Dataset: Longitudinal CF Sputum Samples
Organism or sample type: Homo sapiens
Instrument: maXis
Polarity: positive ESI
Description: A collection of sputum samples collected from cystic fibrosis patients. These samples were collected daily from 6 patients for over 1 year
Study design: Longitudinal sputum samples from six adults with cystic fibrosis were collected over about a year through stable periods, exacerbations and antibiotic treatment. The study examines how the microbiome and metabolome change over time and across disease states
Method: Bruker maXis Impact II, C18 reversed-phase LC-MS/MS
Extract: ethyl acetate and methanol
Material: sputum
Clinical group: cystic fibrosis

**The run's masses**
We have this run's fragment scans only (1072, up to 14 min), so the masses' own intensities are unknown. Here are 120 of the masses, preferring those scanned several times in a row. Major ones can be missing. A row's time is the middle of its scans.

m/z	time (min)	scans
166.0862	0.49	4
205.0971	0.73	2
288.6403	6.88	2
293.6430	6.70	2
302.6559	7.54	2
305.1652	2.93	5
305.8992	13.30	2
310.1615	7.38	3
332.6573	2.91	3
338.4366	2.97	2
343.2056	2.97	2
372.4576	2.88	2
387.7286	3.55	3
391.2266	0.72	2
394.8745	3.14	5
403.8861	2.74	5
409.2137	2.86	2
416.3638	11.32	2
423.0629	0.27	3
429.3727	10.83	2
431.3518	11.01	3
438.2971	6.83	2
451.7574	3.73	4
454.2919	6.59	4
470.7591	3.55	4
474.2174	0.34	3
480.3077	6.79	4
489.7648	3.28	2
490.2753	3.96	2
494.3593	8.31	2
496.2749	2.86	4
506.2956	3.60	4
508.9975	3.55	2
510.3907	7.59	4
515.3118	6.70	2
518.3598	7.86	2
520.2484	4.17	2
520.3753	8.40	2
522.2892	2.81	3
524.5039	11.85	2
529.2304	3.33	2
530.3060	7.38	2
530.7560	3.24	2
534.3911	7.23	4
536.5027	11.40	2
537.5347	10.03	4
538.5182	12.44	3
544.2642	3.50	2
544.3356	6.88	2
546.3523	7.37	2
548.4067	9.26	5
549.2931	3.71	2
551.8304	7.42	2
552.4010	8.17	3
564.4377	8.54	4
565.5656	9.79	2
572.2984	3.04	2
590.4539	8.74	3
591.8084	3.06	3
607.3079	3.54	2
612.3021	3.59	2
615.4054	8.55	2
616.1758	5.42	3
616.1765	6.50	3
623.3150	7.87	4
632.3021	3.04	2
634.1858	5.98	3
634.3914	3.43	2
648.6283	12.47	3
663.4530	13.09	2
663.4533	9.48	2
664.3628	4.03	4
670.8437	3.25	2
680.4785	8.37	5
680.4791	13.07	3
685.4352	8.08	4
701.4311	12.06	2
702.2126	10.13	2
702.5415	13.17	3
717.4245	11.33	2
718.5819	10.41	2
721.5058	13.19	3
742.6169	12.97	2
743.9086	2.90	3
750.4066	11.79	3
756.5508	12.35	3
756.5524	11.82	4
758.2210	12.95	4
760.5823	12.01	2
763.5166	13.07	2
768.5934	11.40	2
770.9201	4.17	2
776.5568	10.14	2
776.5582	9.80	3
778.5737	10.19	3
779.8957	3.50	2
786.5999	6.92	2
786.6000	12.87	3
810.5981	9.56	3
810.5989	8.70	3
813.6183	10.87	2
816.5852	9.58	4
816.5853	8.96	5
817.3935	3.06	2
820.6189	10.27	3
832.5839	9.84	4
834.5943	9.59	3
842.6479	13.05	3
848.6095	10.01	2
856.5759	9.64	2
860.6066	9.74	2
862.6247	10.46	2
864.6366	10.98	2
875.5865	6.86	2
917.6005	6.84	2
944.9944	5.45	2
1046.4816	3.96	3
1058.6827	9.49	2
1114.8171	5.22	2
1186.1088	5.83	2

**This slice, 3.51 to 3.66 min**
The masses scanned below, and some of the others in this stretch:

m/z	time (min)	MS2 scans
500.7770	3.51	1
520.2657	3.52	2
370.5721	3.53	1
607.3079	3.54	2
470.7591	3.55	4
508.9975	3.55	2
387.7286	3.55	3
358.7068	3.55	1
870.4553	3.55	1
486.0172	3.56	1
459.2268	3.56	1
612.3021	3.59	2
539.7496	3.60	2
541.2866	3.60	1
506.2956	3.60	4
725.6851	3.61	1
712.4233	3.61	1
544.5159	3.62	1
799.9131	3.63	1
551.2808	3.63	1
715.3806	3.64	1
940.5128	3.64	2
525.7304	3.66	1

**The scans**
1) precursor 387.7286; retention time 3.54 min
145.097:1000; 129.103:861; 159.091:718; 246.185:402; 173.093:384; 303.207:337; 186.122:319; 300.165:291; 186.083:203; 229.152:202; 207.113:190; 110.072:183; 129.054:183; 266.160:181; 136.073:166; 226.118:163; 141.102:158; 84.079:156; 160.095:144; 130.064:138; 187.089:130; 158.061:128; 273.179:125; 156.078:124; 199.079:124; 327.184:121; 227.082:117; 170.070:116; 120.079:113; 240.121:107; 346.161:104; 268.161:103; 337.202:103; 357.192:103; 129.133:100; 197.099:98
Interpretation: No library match. Formula: undetermined. Low-mass fragments fit 170.070 C10H8N3+, 159.091 C10H11N2+, 145.097 C6H13N2O2+, 130.064 C9H8N+, 129.103 C6H13N2O+. Commonly read as 159.091 (tryptophan immonium), though other structures fit.

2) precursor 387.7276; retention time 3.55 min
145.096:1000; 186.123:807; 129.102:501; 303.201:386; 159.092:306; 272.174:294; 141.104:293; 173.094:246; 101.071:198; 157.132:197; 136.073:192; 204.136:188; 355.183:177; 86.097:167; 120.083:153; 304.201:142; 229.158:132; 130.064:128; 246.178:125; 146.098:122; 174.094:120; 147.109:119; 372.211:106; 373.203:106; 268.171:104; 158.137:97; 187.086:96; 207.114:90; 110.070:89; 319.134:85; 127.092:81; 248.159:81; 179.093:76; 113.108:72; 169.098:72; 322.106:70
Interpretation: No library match. Formula: undetermined. Low-mass fragments fit 159.092 C10H11N2+, 145.096 C6H13N2O2+, 101.071 C4H9N2O+, 86.097 C5H12N+. Commonly read as 159.092 (tryptophan immonium), 86.097 (leucine or isoleucine immonium), though other structures fit.

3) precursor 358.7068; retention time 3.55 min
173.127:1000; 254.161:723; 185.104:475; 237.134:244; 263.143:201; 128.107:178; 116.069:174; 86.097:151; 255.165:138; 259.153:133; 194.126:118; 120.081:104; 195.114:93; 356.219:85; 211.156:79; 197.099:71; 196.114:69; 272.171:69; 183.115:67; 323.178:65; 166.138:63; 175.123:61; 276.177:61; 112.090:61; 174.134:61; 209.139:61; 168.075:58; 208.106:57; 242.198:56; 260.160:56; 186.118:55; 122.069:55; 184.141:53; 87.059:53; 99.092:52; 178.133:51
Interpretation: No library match. Formula: undetermined. Low-mass fragments fit 128.107 C7H14NO+, 99.092 C5H11N2+, 86.097 C5H12N+. Commonly read as 86.097 (leucine or isoleucine immonium), though other structures fit.

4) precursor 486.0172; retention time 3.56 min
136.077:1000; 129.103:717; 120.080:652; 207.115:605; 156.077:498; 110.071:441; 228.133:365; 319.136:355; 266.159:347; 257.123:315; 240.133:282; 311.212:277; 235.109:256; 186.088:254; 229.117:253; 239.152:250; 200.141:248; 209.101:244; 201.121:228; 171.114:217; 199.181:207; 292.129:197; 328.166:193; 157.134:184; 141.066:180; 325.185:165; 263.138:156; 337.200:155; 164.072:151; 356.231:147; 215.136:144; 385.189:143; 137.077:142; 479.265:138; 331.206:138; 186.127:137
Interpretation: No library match. Formula: undetermined. Low-mass fragments fit 157.134 C8H17N2O+, 156.077 C6H10N3O2+, 141.066 C6H9N2O2+, 120.080 C8H10N+, 110.071 C5H8N3+. Commonly read as 120.080 (phenylalanine immonium), 110.071 (histidine immonium), though other structures fit.

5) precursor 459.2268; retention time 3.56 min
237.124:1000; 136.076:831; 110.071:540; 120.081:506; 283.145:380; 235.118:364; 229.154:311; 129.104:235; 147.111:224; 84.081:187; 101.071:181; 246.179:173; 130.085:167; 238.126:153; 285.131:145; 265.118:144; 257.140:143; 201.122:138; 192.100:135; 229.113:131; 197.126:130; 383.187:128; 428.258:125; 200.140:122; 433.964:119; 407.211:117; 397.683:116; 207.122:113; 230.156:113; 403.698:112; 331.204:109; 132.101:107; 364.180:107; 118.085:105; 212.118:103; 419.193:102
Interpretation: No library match. Formula: undetermined. Low-mass fragments fit 136.076 C8H10NO+, 120.081 C8H10N+, 118.085 C5H12NO2+, 101.071 C4H9N2O+, 84.081 C5H10N+. Commonly read as 136.076 (tyrosine immonium), 120.081 (phenylalanine immonium), 84.081 (lysine or pipecolate immonium), though other structures fit.

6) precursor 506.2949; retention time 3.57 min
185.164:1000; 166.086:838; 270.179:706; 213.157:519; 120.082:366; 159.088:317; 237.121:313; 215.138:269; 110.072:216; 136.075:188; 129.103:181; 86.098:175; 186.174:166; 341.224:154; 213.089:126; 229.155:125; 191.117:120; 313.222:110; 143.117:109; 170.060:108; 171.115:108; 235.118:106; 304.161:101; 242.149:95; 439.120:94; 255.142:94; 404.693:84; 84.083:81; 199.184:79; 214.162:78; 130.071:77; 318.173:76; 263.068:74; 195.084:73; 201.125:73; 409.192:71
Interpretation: C25H40N5O6+; most likely C25H39N5O6 as [M+H]+. No structure assigned. This scan alone may not settle the call.
Peak assignments:
  m/z 110.072 C5H8N3+
  m/z 129.103 C6H13N2O+
  m/z 136.075 C8H10NO+
  m/z 143.117 C7H15N2O+
  m/z 159.088 C5H11N4O2+
  m/z 166.086 C9H12NO2+
  m/z 170.060 C11H8NO+
  m/z 185.164 C10H21N2O+
  m/z 191.117 C11H15N2O+
  m/z 213.089 C12H11N3O+•
  m/z 215.138 C10H19N2O3+
  m/z 229.155 C11H21N2O3+
  m/z 242.149 C11H20N3O3+
  m/z 304.161 C11H22N5O5+
  m/z 313.222 C15H29N4O3+ loss of C10H11NO3

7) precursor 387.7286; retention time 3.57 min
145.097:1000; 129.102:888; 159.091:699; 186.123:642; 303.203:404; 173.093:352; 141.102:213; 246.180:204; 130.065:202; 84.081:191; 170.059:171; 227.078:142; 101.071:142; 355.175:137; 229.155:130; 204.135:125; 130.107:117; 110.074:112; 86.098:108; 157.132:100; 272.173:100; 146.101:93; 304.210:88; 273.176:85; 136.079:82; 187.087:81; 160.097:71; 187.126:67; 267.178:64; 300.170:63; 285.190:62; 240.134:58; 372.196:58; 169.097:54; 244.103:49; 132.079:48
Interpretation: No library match. Formula: undetermined. Low-mass fragments fit 169.097 C8H13N2O2+, 159.091 C10H11N2+, 145.097 C6H13N2O2+, 141.102 C7H13N2O+, 130.065 C9H8N+, 129.102 C6H13N2O+, 101.071 C4H9N2O+, 84.081 C5H10N+. Commonly read as 159.091 (tryptophan immonium), 130.065 (indole methylene), 84.081 (lysine or pipecolate immonium), though other structures fit.

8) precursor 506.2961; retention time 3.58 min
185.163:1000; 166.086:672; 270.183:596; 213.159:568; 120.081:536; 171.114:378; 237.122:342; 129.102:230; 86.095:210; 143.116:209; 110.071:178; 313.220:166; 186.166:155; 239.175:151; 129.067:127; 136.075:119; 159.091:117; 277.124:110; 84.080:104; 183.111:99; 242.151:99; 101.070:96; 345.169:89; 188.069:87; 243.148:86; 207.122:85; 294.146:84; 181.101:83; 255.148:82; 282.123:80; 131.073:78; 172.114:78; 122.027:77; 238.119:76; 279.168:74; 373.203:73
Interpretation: C25H40N5O6+; most likely C25H39N5O6 as [M+H]+. No structure assigned.
Peak assignments:
  m/z 84.080 C5H10N+
  m/z 101.070 C4H9N2O+
  m/z 110.071 C5H8N3+
  m/z 120.081 C8H10N+
  m/z 129.067 C5H9N2O2+
  m/z 129.102 C6H13N2O+
  m/z 136.075 C8H10NO+
  m/z 159.091 C10H11N2+
  m/z 166.086 C9H12NO2+
  m/z 181.101 C14H13+
  m/z 207.122 C9H19O5+
  m/z 213.159 C11H21N2O2+
  m/z 237.122 C12H17N2O3+
  m/z 238.119 C11H16N3O3+
  m/z 239.175 C13H23N2O2+
  m/z 255.148 C16H19N2O+
  m/z 345.169 C20H25O5+ loss of C5H15N5O
  m/z 373.203 C23H25N4O+

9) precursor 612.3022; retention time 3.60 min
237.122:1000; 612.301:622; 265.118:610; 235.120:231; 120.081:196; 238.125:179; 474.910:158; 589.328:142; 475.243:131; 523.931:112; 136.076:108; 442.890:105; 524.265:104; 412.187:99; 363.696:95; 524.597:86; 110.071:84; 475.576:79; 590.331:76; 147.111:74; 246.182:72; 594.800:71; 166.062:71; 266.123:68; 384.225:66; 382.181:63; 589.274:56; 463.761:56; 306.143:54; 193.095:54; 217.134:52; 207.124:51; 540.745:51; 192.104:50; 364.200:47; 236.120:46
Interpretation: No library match. Formula: undetermined. Low-mass fragments fit 136.076 C8H10NO+, 120.081 C8H10N+, 110.071 C5H8N3+. Commonly read as 120.081 (phenylalanine immonium), though other structures fit.

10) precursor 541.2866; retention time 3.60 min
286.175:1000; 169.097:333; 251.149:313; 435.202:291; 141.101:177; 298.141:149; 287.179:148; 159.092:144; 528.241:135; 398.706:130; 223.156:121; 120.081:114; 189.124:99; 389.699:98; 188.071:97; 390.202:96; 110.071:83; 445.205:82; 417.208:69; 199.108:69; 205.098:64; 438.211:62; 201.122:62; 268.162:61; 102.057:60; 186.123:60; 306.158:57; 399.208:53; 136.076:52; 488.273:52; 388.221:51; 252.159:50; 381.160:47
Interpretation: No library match. Formula: undetermined. Low-mass fragments fit 136.076 C8H10NO+, 120.081 C8H10N+, 110.071 C5H8N3+.

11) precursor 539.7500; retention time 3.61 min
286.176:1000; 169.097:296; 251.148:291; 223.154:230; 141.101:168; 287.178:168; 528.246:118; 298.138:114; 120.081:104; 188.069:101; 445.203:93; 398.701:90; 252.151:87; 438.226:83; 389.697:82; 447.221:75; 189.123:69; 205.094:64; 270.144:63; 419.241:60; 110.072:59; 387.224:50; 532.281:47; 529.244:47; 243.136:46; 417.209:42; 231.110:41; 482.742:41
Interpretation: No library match. Formula: undetermined. Low-mass fragments fit 169.097 C8H13N2O2+, 120.081 C8H10N+.

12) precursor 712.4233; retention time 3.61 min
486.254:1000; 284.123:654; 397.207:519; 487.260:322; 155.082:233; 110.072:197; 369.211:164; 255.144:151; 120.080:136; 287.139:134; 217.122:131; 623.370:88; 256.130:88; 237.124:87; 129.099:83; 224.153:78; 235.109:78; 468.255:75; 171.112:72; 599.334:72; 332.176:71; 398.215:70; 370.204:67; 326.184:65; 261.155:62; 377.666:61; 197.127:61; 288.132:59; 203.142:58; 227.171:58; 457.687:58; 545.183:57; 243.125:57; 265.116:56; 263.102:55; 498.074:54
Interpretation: C33H58N7O10+; most likely C33H57N7O10 as [M+H]+. No structure assigned. This scan alone may not settle the call.
Peak assignments:
  m/z 120.080 C8H10N+
  m/z 155.082 C7H11N2O2+
  m/z 171.112 C8H15N2O2+
  m/z 197.127 C10H17N2O2+
  m/z 217.122 C14H17O2+
  m/z 237.124 C12H17N2O3+
  m/z 256.130 C12H14N7+
  m/z 261.155 C10H21N4O4+
  m/z 263.102 C13H15N2O4+
  m/z 287.139 C16H19N2O3+
  m/z 369.211 C16H33O9+
  m/z 370.204 C11H28N7O7+
  m/z 486.254 C21H36N5O8+

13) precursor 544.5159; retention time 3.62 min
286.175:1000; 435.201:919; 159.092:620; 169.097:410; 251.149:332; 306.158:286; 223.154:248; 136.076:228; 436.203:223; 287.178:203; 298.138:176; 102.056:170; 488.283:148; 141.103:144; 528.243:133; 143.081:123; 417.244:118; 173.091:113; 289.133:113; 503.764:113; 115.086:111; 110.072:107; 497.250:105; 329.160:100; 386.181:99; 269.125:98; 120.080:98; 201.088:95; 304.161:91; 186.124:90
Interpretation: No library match. Formula: undetermined. Low-mass fragments fit 173.091 C7H13N2O3+, 159.092 C10H11N2+, 143.081 C6H11N2O2+, 136.076 C8H10NO+, 120.080 C8H10N+, 115.086 C5H11N2O+. Commonly read as 159.092 (tryptophan immonium), 136.076 (tyrosine immonium), though other structures fit.

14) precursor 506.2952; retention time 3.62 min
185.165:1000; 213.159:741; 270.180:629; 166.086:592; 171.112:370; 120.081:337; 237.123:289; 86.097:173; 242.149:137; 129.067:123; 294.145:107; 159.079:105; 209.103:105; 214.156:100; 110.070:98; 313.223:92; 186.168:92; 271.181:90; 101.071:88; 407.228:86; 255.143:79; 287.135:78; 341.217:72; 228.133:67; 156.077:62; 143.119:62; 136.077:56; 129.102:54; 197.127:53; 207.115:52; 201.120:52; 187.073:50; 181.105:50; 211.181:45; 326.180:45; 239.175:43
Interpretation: C25H40N5O6+; most likely C25H39N5O6 as [M+H]+. No structure assigned.
Peak assignments:
  m/z 86.097 C5H12N+
  m/z 101.071 C4H9N2O+
  m/z 110.070 C5H8N3+
  m/z 120.081 C8H10N+
  m/z 129.067 C5H9N2O2+
  m/z 129.102 C6H13N2O+
  m/z 156.077 C6H10N3O2+
  m/z 159.079 C9H9N3+•
  m/z 166.086 C9H12NO2+
  m/z 171.112 C8H15N2O2+
  m/z 185.165 C10H21N2O+
  m/z 209.103 C9H13N4O2+
  m/z 213.159 C11H21N2O2+
  m/z 237.123 C12H17N2O3+
  m/z 239.175 C13H23N2O2+
  m/z 242.149 C11H20N3O3+
  m/z 270.180 C13H24N3O3+
  m/z 287.135 C11H19N4O5+
  m/z 294.145 C14H20N3O4+
  m/z 313.223 C15H29N4O3+ loss of C10H11NO3
  m/z 341.217 C16H29N4O4+ loss of C9H11NO2
  m/z 407.228 C20H31N4O5+ loss of C5H9NO

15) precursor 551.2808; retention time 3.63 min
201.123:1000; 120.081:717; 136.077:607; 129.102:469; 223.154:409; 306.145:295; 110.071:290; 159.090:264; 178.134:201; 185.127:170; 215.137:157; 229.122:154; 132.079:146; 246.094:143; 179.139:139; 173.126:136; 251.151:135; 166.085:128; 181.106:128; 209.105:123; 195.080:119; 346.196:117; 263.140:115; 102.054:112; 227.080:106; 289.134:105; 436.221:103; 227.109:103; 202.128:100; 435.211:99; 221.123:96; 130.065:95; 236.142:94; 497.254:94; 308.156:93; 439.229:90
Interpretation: C25H39N6O8+; most likely C25H38N6O8 as [M+H]+. No structure assigned. This scan alone may not settle the call.
Peak assignments:
  m/z 102.054 C4H8NO2+
  m/z 110.071 C5H8N3+
  m/z 120.081 C8H10N+
  m/z 129.102 C6H13N2O+
  m/z 130.065 C9H8N+
  m/z 166.085 C9H12NO2+
  m/z 178.134 C10H16N3+
  m/z 179.139 C7H19N2O3+
  m/z 181.106 C7H17O5+
  m/z 195.080 C14H11O+
  m/z 201.123 C9H17N2O3+
  m/z 227.080 C11H9N5O+•
  m/z 229.122 C15H17O2+
  m/z 236.142 C17H18N+
  m/z 251.151 C14H21NO3+•
  m/z 263.140 C17H17N3+•
  m/z 306.145 C15H20N3O4+
  m/z 308.156 C10H22N5O6+
  m/z 439.229 C19H31N6O6+ loss of C6H8O2

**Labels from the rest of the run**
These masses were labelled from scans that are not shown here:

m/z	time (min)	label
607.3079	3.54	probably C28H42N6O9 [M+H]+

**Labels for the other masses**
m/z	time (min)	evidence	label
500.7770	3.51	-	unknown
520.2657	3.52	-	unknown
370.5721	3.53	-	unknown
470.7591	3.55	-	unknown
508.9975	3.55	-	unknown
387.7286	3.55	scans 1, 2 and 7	unknown
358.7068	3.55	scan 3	unknown
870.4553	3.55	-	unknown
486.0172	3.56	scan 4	unknown
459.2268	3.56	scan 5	unknown
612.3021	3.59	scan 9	unknown
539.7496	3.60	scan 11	unknown
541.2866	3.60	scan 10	unknown
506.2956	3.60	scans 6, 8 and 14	probably C25H39N5O6 [M+H]+
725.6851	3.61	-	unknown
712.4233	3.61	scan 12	probably C33H57N7O10 [M+H]+
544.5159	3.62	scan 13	unknown
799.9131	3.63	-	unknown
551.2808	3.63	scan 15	probably C25H38N6O8 [M+H]+
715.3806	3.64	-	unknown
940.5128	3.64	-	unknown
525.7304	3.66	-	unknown